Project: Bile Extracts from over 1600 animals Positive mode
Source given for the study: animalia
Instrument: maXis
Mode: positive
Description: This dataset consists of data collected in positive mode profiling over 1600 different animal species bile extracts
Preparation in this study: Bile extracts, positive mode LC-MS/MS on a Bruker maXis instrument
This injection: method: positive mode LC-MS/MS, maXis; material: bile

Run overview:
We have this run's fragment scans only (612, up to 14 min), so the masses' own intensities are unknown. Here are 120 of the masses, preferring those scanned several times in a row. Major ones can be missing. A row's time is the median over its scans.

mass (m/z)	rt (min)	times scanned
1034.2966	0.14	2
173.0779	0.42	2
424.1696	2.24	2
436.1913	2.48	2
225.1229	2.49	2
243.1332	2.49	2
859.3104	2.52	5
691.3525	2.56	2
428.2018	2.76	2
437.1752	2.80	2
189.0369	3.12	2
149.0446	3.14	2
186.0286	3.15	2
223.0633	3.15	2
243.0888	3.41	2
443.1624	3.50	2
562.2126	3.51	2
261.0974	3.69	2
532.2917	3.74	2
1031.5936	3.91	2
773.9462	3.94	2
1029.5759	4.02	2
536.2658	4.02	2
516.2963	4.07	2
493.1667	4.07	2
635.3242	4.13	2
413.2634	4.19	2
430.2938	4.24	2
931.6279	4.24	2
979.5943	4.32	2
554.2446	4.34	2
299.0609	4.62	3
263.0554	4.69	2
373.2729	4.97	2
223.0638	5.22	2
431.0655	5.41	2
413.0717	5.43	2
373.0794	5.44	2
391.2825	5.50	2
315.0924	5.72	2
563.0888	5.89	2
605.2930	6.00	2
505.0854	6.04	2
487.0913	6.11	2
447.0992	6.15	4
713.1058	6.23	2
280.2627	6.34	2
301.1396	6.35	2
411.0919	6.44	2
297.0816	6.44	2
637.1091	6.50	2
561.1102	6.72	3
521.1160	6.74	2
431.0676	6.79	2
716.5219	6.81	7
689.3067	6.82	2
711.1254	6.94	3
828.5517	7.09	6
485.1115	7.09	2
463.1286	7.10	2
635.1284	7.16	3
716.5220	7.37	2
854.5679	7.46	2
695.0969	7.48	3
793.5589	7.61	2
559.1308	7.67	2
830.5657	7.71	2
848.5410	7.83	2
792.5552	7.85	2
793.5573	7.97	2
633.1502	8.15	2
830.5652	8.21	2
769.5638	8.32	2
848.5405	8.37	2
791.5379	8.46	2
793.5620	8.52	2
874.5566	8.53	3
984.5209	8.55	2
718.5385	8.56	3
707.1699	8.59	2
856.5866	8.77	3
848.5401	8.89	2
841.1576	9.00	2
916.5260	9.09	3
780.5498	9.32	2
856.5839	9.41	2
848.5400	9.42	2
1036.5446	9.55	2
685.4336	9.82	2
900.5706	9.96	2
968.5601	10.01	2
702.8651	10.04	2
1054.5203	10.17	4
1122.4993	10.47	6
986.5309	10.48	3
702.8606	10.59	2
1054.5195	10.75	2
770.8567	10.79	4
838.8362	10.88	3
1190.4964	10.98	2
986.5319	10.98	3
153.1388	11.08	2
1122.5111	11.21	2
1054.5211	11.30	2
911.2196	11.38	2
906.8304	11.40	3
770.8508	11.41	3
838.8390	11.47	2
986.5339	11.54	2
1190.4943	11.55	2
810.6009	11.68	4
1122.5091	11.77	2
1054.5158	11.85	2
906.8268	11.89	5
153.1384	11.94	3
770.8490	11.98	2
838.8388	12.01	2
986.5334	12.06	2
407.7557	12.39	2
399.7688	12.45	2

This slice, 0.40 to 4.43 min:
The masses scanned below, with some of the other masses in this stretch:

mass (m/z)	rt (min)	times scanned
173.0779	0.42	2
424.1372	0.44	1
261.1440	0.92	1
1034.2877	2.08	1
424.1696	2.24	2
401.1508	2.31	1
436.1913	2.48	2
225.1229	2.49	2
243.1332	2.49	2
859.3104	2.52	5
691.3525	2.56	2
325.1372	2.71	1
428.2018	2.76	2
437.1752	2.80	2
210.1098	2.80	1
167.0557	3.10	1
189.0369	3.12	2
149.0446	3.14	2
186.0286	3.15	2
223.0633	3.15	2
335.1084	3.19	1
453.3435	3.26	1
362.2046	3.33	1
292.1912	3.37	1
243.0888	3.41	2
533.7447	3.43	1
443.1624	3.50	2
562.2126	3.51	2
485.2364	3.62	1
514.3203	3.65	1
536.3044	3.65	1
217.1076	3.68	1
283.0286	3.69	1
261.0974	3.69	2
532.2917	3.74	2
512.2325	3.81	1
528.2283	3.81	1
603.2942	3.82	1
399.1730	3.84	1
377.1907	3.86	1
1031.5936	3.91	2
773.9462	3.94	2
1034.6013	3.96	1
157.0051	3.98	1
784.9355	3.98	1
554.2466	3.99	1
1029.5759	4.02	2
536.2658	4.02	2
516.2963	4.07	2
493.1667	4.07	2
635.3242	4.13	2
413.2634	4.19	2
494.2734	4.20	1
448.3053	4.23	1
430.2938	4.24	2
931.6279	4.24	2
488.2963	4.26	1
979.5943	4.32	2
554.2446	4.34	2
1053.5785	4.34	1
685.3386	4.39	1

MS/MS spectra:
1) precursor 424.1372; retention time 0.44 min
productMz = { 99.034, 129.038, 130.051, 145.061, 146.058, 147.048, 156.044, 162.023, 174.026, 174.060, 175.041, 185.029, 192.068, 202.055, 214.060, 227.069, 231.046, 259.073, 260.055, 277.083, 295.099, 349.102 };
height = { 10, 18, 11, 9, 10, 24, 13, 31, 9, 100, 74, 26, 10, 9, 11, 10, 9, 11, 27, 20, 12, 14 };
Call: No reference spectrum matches. Ranked ion formulas (unconfirmed): C15H26N3O9S+, score 0.26. Neutral losses: C2H5NO2 to 349.102.

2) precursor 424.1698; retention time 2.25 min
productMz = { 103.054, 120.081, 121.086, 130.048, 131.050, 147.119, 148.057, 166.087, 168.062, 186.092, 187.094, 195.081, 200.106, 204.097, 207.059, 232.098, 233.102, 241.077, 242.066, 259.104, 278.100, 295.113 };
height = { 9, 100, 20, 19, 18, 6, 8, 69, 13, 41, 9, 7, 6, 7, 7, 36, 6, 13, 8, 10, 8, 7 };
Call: Likely formula C19H25N3O8 ([M+H]+, ion C19H26N3O8+). Likely class: Carboxylic acids and derivatives.
Structure candidates for C19H25N3O8 [M+H]+, most likely first:
  0.17 NC(CCC(=O)NC(CCC(=O)NC(Cc1ccccc1)C(=O)O)C(=O)O)C(=O)O (in silico)
  0.03 NC(CCC(=O)NC(CCC(=O)O)C(=O)NC(Cc1ccccc1)C(=O)O)C(=O)O (in silico)
  0.80 other
Annotated peaks:
  295.113 = C10H19N2O8+
  242.066 = C10H12NO6+
  232.098 = C13H14NO3+
  207.059 = C6H11N2O6+
  204.097 = C7H14N3O4+
  200.106 = C13H14NO+
  195.081 = C14H11O+
  186.092 = C12H12NO+
  168.062 = C3H10N3O5+
  166.087 = C9H12NO2+
  131.050 = C9H7O+
  130.048 = C5H8NO3+
  120.081 = C8H10N+
  103.054 = C8H7+

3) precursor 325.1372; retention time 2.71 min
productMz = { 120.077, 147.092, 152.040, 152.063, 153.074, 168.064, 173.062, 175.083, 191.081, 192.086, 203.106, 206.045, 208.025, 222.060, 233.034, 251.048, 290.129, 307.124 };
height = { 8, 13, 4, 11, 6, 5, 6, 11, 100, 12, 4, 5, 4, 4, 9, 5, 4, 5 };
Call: [M+H]+ of C15H20N2O6; a weak lead is Quinoxalinedione + 2Methyl +, Cc1cc2[nH]c(=O)c(=O)n(CC(O)C(O)C(O)CO)c2cc1C or something close to it.
Structure candidates for C15H20N2O6 [M+H]+, most likely first:
  0.47 Quinoxalinedione + 2Methyl +, Cc1cc2[nH]c(=O)c(=O)n(CC(O)C(O)C(O)CO)c2cc1C
  0.53 other
Annotated peaks:
  208.025 = C9H6NO5+
  206.045 = C10H8NO4+
  203.106 = C13H15O2+
  191.081 = C10H11N2O2+
  168.064 = C8H10NO3+
  153.074 = C5H13O5+
  147.092 = C9H11N2+

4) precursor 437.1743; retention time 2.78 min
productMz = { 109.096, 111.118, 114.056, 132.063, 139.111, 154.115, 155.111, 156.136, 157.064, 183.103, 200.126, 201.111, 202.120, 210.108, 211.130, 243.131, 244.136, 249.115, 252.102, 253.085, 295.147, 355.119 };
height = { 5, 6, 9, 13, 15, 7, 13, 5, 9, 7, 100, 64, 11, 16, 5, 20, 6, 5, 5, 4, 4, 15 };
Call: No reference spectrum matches. Formula: undetermined. By mass alone: 114.056 C5H8NO2+, 111.118 C8H15+.

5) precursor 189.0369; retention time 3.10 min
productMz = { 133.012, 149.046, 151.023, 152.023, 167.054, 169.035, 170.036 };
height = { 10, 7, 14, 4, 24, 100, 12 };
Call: Tentative composition C5H10NaO6+. This ion alone may not settle the call. Much of the strong signal is not assigned to this ion.

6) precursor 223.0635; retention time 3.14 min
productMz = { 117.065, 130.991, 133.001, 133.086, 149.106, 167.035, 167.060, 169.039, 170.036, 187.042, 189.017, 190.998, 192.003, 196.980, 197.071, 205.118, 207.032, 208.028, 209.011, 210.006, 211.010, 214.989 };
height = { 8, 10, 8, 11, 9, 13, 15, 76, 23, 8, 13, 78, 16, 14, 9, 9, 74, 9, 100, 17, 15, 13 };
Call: Likely metal adduct ion.

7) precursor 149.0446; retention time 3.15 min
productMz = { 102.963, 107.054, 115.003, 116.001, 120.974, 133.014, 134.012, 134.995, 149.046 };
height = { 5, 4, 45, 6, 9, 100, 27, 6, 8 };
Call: Tentative composition C5H9O5+. This ion alone may not settle the call.
Annotated peaks:
  133.014 = C4H5O5+
  115.003 = C4H3O4+

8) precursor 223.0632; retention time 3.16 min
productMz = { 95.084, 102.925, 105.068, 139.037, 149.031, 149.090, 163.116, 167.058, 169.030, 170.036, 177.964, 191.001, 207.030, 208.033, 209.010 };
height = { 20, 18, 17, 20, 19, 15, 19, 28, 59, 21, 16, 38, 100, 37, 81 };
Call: Likely metal adduct ion.

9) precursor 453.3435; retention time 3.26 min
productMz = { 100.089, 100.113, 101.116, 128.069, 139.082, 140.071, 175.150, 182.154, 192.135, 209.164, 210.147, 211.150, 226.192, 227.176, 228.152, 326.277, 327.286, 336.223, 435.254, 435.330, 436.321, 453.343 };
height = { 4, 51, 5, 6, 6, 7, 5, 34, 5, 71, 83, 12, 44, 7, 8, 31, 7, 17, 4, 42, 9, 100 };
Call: Ion formula C24H45N4O4+; adduct and structure open. Likely class: Lactams.
Annotated peaks:
  453.343 = precursor
  436.321 = C24H42N3O4+
  435.330 = C24H43N4O3+
  327.286 = C20H39O3+
  326.277 = C18H36N3O2+
  228.152 = C14H18N3+
  227.176 = C12H23N2O2+
  226.192 = C12H24N3O+
  209.164 = C12H21N2O+
  182.154 = C11H20NO+
  175.150 = C13H19+
  140.071 = C7H10NO2+
  100.113 = C6H14N+

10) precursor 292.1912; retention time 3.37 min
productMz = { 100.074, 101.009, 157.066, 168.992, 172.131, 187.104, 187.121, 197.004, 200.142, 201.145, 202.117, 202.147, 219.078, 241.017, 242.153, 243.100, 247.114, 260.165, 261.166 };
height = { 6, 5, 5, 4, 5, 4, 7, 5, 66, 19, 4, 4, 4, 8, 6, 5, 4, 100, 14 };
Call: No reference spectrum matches. Ranked ion formulas (unconfirmed): C17H26NO3+, score 0.71. Top candidate: [M+H]+ of C17H25NO3. Under C17H26NO3+: assigned ions: 260.165 C16H22NO2+, 242.153 C16H20NO+, 200.142 C14H18N+, 157.066 C11H9O+, 100.074 C5H10NO+. Neutral losses: CH4O to 260.165.

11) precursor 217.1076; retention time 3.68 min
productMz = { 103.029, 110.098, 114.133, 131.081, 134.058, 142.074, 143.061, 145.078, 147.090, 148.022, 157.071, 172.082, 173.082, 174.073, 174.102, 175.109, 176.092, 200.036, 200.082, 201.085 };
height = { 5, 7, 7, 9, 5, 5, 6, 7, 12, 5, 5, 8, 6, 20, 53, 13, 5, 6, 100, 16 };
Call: Likely formula C11H12N4O ([M+H]+, ion C11H13N4O+).
Annotated peaks:
  200.082 = C11H10N3O+
  174.102 = C10H12N3+
  173.082 = C9H9N4+
  147.090 = C9H11N2+
  143.061 = C9H7N2+

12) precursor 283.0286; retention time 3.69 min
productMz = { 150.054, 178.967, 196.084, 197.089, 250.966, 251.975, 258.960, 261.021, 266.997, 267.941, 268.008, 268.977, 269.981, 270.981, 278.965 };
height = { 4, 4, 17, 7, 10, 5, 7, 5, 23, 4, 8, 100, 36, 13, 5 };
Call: Likely inorganic or metal-containing ion. This scan alone may not settle the call.

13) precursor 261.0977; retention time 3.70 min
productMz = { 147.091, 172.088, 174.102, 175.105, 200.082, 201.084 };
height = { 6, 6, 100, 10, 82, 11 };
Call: Likely formula C12H12N4O3 ([M+H]+, ion C12H13N4O3+).
Annotated peaks:
  200.082 = C11H10N3O+
  174.102 = C10H12N3+
  172.088 = C10H10N3+
  147.091 = C9H11N2+

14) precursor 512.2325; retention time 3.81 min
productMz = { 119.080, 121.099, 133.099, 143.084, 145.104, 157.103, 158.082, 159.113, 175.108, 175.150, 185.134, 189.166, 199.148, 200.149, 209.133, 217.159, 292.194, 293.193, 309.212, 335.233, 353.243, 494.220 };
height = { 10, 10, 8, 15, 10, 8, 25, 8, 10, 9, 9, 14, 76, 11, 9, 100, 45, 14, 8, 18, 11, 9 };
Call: Tentative composition C25H35N3NaO7+. This ion alone may not settle the call.
Annotated peaks:
  494.220 = C25H33N3NaO6+
  309.212 = C15H30N2NaO3+
  217.159 = C15H21O+
  209.133 = C16H17+
  199.148 = C15H19+
  185.134 = C14H17+
  158.082 = C7H12NO3+
  119.080 = C4H11N2O2+

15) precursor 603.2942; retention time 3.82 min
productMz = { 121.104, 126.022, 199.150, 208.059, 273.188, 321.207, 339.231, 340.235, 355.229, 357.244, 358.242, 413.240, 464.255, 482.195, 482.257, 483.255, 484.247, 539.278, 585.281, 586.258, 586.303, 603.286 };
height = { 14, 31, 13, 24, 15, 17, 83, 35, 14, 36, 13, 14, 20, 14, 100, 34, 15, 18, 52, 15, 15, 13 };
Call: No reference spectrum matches. Formula: undetermined. Neutral losses: H2O to 585.281, CH2O2 + H2O to 539.278.

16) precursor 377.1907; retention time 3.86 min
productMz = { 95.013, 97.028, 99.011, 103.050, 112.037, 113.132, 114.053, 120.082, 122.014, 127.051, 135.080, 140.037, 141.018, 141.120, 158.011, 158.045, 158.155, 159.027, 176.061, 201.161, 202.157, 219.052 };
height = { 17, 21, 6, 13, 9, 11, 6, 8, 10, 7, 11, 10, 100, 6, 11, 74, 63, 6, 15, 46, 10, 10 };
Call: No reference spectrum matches. Formula: undetermined. Neutral losses: C6H8O6 to 201.161. By mass alone: 113.132 C8H17+.

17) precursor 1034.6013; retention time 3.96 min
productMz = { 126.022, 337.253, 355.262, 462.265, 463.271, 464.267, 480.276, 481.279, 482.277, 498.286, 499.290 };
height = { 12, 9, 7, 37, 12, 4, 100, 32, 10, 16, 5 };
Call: Likely formula C23H44N2O8S ([2M+NH4]+, ion C46H92N5O16S2+). This ion alone may not settle the call.
Annotated peaks:
  126.022 = C2H8NO3S+

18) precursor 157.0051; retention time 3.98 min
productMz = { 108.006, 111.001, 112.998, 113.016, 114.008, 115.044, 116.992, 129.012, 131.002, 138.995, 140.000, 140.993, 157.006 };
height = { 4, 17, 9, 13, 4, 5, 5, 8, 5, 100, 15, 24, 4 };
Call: Likely formula C7H5ClO2 ([M+H]+, ion C7H6ClO2+).
Structure candidates for C7H5ClO2 [M+H]+, most likely first:
  0.41 4-Chlorobenzoic acid, O=C(O)c1ccc(Cl)cc1
  0.29 2-Chlorobenzoic acid, O=C(O)c1ccccc1Cl
  0.09 3-Chlorobenzoic acid, O=C(O)c1cccc(Cl)c1
  0.21 other
Annotated peaks:
  157.006 = precursor
  138.995 = C7H4ClO+
  113.016 = C6H6Cl+
  111.001 = C6H4Cl+

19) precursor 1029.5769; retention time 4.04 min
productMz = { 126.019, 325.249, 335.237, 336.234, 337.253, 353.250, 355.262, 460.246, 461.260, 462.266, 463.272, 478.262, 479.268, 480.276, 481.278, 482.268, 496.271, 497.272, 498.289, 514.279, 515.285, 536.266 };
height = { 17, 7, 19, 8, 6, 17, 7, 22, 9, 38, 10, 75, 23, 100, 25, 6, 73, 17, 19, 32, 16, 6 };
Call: Tentative composition C52H87N2O14S2+. What was isolated is the M+2 isotope of that ion.

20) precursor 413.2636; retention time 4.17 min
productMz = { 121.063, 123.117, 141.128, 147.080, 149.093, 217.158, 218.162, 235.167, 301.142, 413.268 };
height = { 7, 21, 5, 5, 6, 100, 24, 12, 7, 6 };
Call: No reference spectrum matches. Ranked ion formulas (unconfirmed): C21H37N2O6+, score 0.17. By mass alone: 123.117 C9H15+.

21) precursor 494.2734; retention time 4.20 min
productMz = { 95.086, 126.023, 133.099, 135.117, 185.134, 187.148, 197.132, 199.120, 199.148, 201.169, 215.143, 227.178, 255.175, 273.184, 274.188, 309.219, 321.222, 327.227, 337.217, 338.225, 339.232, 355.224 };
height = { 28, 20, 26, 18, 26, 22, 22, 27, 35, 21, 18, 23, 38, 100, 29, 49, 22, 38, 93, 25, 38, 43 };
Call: Tentative composition C26H40NO8+.
Annotated peaks:
  355.224 = C23H31O3+
  339.232 = C23H31O2+
  337.217 = C23H29O2+
  321.222 = C23H29O+
  309.219 = C22H29O+
  273.184 = C18H25O2+
  255.175 = C18H23O+
  227.178 = C17H23+
  215.143 = C15H19O+
  199.148 = C15H19+
  197.132 = C15H17+
  187.148 = C14H19+
  185.134 = C14H17+
  135.117 = C10H15+
  133.099 = C10H13+
  95.086 = C7H11+

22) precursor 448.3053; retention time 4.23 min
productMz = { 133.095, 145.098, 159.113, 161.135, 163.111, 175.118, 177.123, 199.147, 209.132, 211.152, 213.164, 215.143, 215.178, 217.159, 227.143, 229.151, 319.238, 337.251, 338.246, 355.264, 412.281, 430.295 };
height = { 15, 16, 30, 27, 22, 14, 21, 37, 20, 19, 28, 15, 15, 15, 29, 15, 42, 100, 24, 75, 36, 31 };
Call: [M+H]+ of C26H41NO5; a weak lead is 7-oxo-glycolithocholate, CC(CCC(=O)NCC(=O)O)C1CCC2C3C(=O)CC4CC(O)CCC4(C)C3CCC12C or something close to it.
Structure candidates, most likely first:
  0.18 7-oxo-glycolithocholate, CC(CCC(=O)NCC(=O)O)C1CCC2C3C(=O)CC4CC(O)CCC4(C)C3CCC12C as [M+H]+
  0.12 glycohyocholic acid, CC(CCC(=O)NCC(=O)O)C1CCC2C3C(O)C(O)C4CC(O)CCC4(C)C3CCC12C as [M+H-H2O]+
  0.70 other
Annotated peaks:
  430.295 = C26H40NO4+
  412.281 = C26H38NO3+
  355.264 = C24H35O2+
  338.246 = C23H32NO+
  337.251 = C24H33O+
  319.238 = C24H31+
  227.143 = C16H19O+
  217.159 = C15H21O+
  215.178 = C16H23+
  215.143 = C15H19O+
  213.164 = C16H21+
  209.132 = C16H17+
  199.147 = C15H19+
  163.111 = C11H15O+

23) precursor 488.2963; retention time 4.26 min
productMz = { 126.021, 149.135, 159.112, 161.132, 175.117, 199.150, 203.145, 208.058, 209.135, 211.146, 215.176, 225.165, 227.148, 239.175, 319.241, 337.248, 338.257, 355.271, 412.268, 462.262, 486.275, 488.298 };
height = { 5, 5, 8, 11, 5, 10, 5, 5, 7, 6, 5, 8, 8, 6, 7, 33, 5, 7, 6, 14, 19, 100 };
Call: [M+Na]+ of C26H43NO6; a weak lead is glycocholic acid, CC(CCC(=O)NCC(=O)O)C1CCC2C3C(O)CC4CC(O)CCC4(C)C3CC(O)C12C or something close to it. Likely class: Steroids and steroid derivatives. This ion alone may not settle the call.
Annotated peaks:
  488.298 = precursor
  225.165 = C17H21+
  209.135 = C9H21O5+
  203.145 = C14H19O+
  161.132 = C12H17+

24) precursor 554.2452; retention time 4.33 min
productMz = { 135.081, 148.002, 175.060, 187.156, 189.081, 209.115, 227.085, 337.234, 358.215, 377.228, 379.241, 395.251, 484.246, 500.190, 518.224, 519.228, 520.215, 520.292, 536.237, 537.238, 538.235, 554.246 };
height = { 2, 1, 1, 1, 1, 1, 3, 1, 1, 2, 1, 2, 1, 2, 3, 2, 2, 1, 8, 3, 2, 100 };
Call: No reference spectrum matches. Ranked ion formulas (unconfirmed): C27H37N3NaO8+, score 0.10. Neutral losses: H2O to 536.237, 2 H2O to 518.224.

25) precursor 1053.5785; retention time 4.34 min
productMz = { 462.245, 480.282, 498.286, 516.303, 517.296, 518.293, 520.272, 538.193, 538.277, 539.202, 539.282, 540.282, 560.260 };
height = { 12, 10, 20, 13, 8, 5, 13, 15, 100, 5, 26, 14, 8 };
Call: Ion formula C52H90N2NaO14S2+; adduct and structure open. Much of the strong signal is not assigned to this ion.

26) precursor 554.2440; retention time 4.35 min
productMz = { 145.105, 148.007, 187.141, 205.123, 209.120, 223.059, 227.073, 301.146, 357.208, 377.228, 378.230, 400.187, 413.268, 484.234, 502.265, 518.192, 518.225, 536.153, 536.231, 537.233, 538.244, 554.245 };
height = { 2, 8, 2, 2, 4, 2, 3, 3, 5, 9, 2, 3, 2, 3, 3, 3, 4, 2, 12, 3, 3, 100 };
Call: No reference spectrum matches. Ranked ion formulas (unconfirmed): C27H40NO9S+, score 0.19. Neutral losses: H2O to 536.231, 2 H2O to 518.225.

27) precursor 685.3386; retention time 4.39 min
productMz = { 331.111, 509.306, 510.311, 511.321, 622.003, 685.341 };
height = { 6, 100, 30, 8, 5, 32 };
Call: Tentative composition C32H54NaO14+.
Annotated peaks:
  685.341 = precursor
  509.306 = C26H46NaO8+

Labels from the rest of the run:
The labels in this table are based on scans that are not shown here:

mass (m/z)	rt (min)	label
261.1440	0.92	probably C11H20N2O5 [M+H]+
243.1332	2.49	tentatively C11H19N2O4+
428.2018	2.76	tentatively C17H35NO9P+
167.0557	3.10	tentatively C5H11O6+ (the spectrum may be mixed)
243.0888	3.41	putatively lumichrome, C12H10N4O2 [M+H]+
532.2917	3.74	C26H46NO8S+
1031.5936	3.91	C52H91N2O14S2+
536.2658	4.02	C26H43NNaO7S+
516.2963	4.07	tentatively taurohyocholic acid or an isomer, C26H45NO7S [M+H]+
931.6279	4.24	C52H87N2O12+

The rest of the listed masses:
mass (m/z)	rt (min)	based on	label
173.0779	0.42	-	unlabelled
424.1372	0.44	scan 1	unlabelled
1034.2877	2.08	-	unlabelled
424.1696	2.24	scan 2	probably C19H25N3O8 [M+H]+
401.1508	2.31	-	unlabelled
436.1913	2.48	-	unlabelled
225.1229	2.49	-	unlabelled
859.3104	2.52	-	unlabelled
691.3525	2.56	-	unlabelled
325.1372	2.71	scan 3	tentatively Quinoxalinedione + 2Methyl + or an isomer, C15H20N2O6 [M+H]+
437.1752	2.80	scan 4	unlabelled
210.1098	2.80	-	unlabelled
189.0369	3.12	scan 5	tentatively C5H10NaO6+ (the spectrum may be mixed)
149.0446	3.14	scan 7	tentatively C5H9O5+
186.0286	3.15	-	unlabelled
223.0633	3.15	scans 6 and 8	probably a metal adduct ion
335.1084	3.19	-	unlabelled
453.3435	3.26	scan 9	C24H45N4O4+
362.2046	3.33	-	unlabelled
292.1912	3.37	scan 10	unlabelled
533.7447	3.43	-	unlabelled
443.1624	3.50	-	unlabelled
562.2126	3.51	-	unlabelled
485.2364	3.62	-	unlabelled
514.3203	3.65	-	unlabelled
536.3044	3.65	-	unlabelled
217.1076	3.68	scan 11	probably C11H12N4O [M+H]+
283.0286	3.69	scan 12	probably an inorganic or metal-containing ion
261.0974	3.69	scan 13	probably C12H12N4O3 [M+H]+
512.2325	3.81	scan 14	tentatively C25H35N3NaO7+
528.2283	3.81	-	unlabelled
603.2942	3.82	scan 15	unlabelled
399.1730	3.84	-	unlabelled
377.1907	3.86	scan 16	unlabelled
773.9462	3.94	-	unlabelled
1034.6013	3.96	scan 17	probably C23H44N2O8S [2M+NH4]+
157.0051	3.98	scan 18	probably C7H5ClO2 [M+H]+
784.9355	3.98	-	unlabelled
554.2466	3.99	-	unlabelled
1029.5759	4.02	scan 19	perhaps an isotope peak of C52H87N2O14S2+
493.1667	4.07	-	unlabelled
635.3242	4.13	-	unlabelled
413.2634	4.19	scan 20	unlabelled
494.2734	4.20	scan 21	tentatively C26H40NO8+
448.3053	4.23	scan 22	tentatively 7-oxo-glycolithocholate or an isomer, C26H41NO5 [M+H]+
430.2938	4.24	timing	probably [M+H-H2O]+ of the molecule that gives 448.3053 (tentatively 7-oxo-glycolithocholate or an isomer)
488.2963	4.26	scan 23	tentatively glycocholic acid or an isomer, C26H43NO6 [M+Na]+
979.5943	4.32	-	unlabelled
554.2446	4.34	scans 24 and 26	unlabelled
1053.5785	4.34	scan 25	probably C52H90N2NaO14S2+ (the spectrum may be mixed)
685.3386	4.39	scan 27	tentatively C32H54NaO14+

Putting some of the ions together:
- At 4.23 min, 2 masses probably come from one molecule, tentatively 7-oxo-glycolithocholate or an isomer (C26H41NO5): 448.3053 [M+H]+ and 430.2938 [M+H-H2O]+.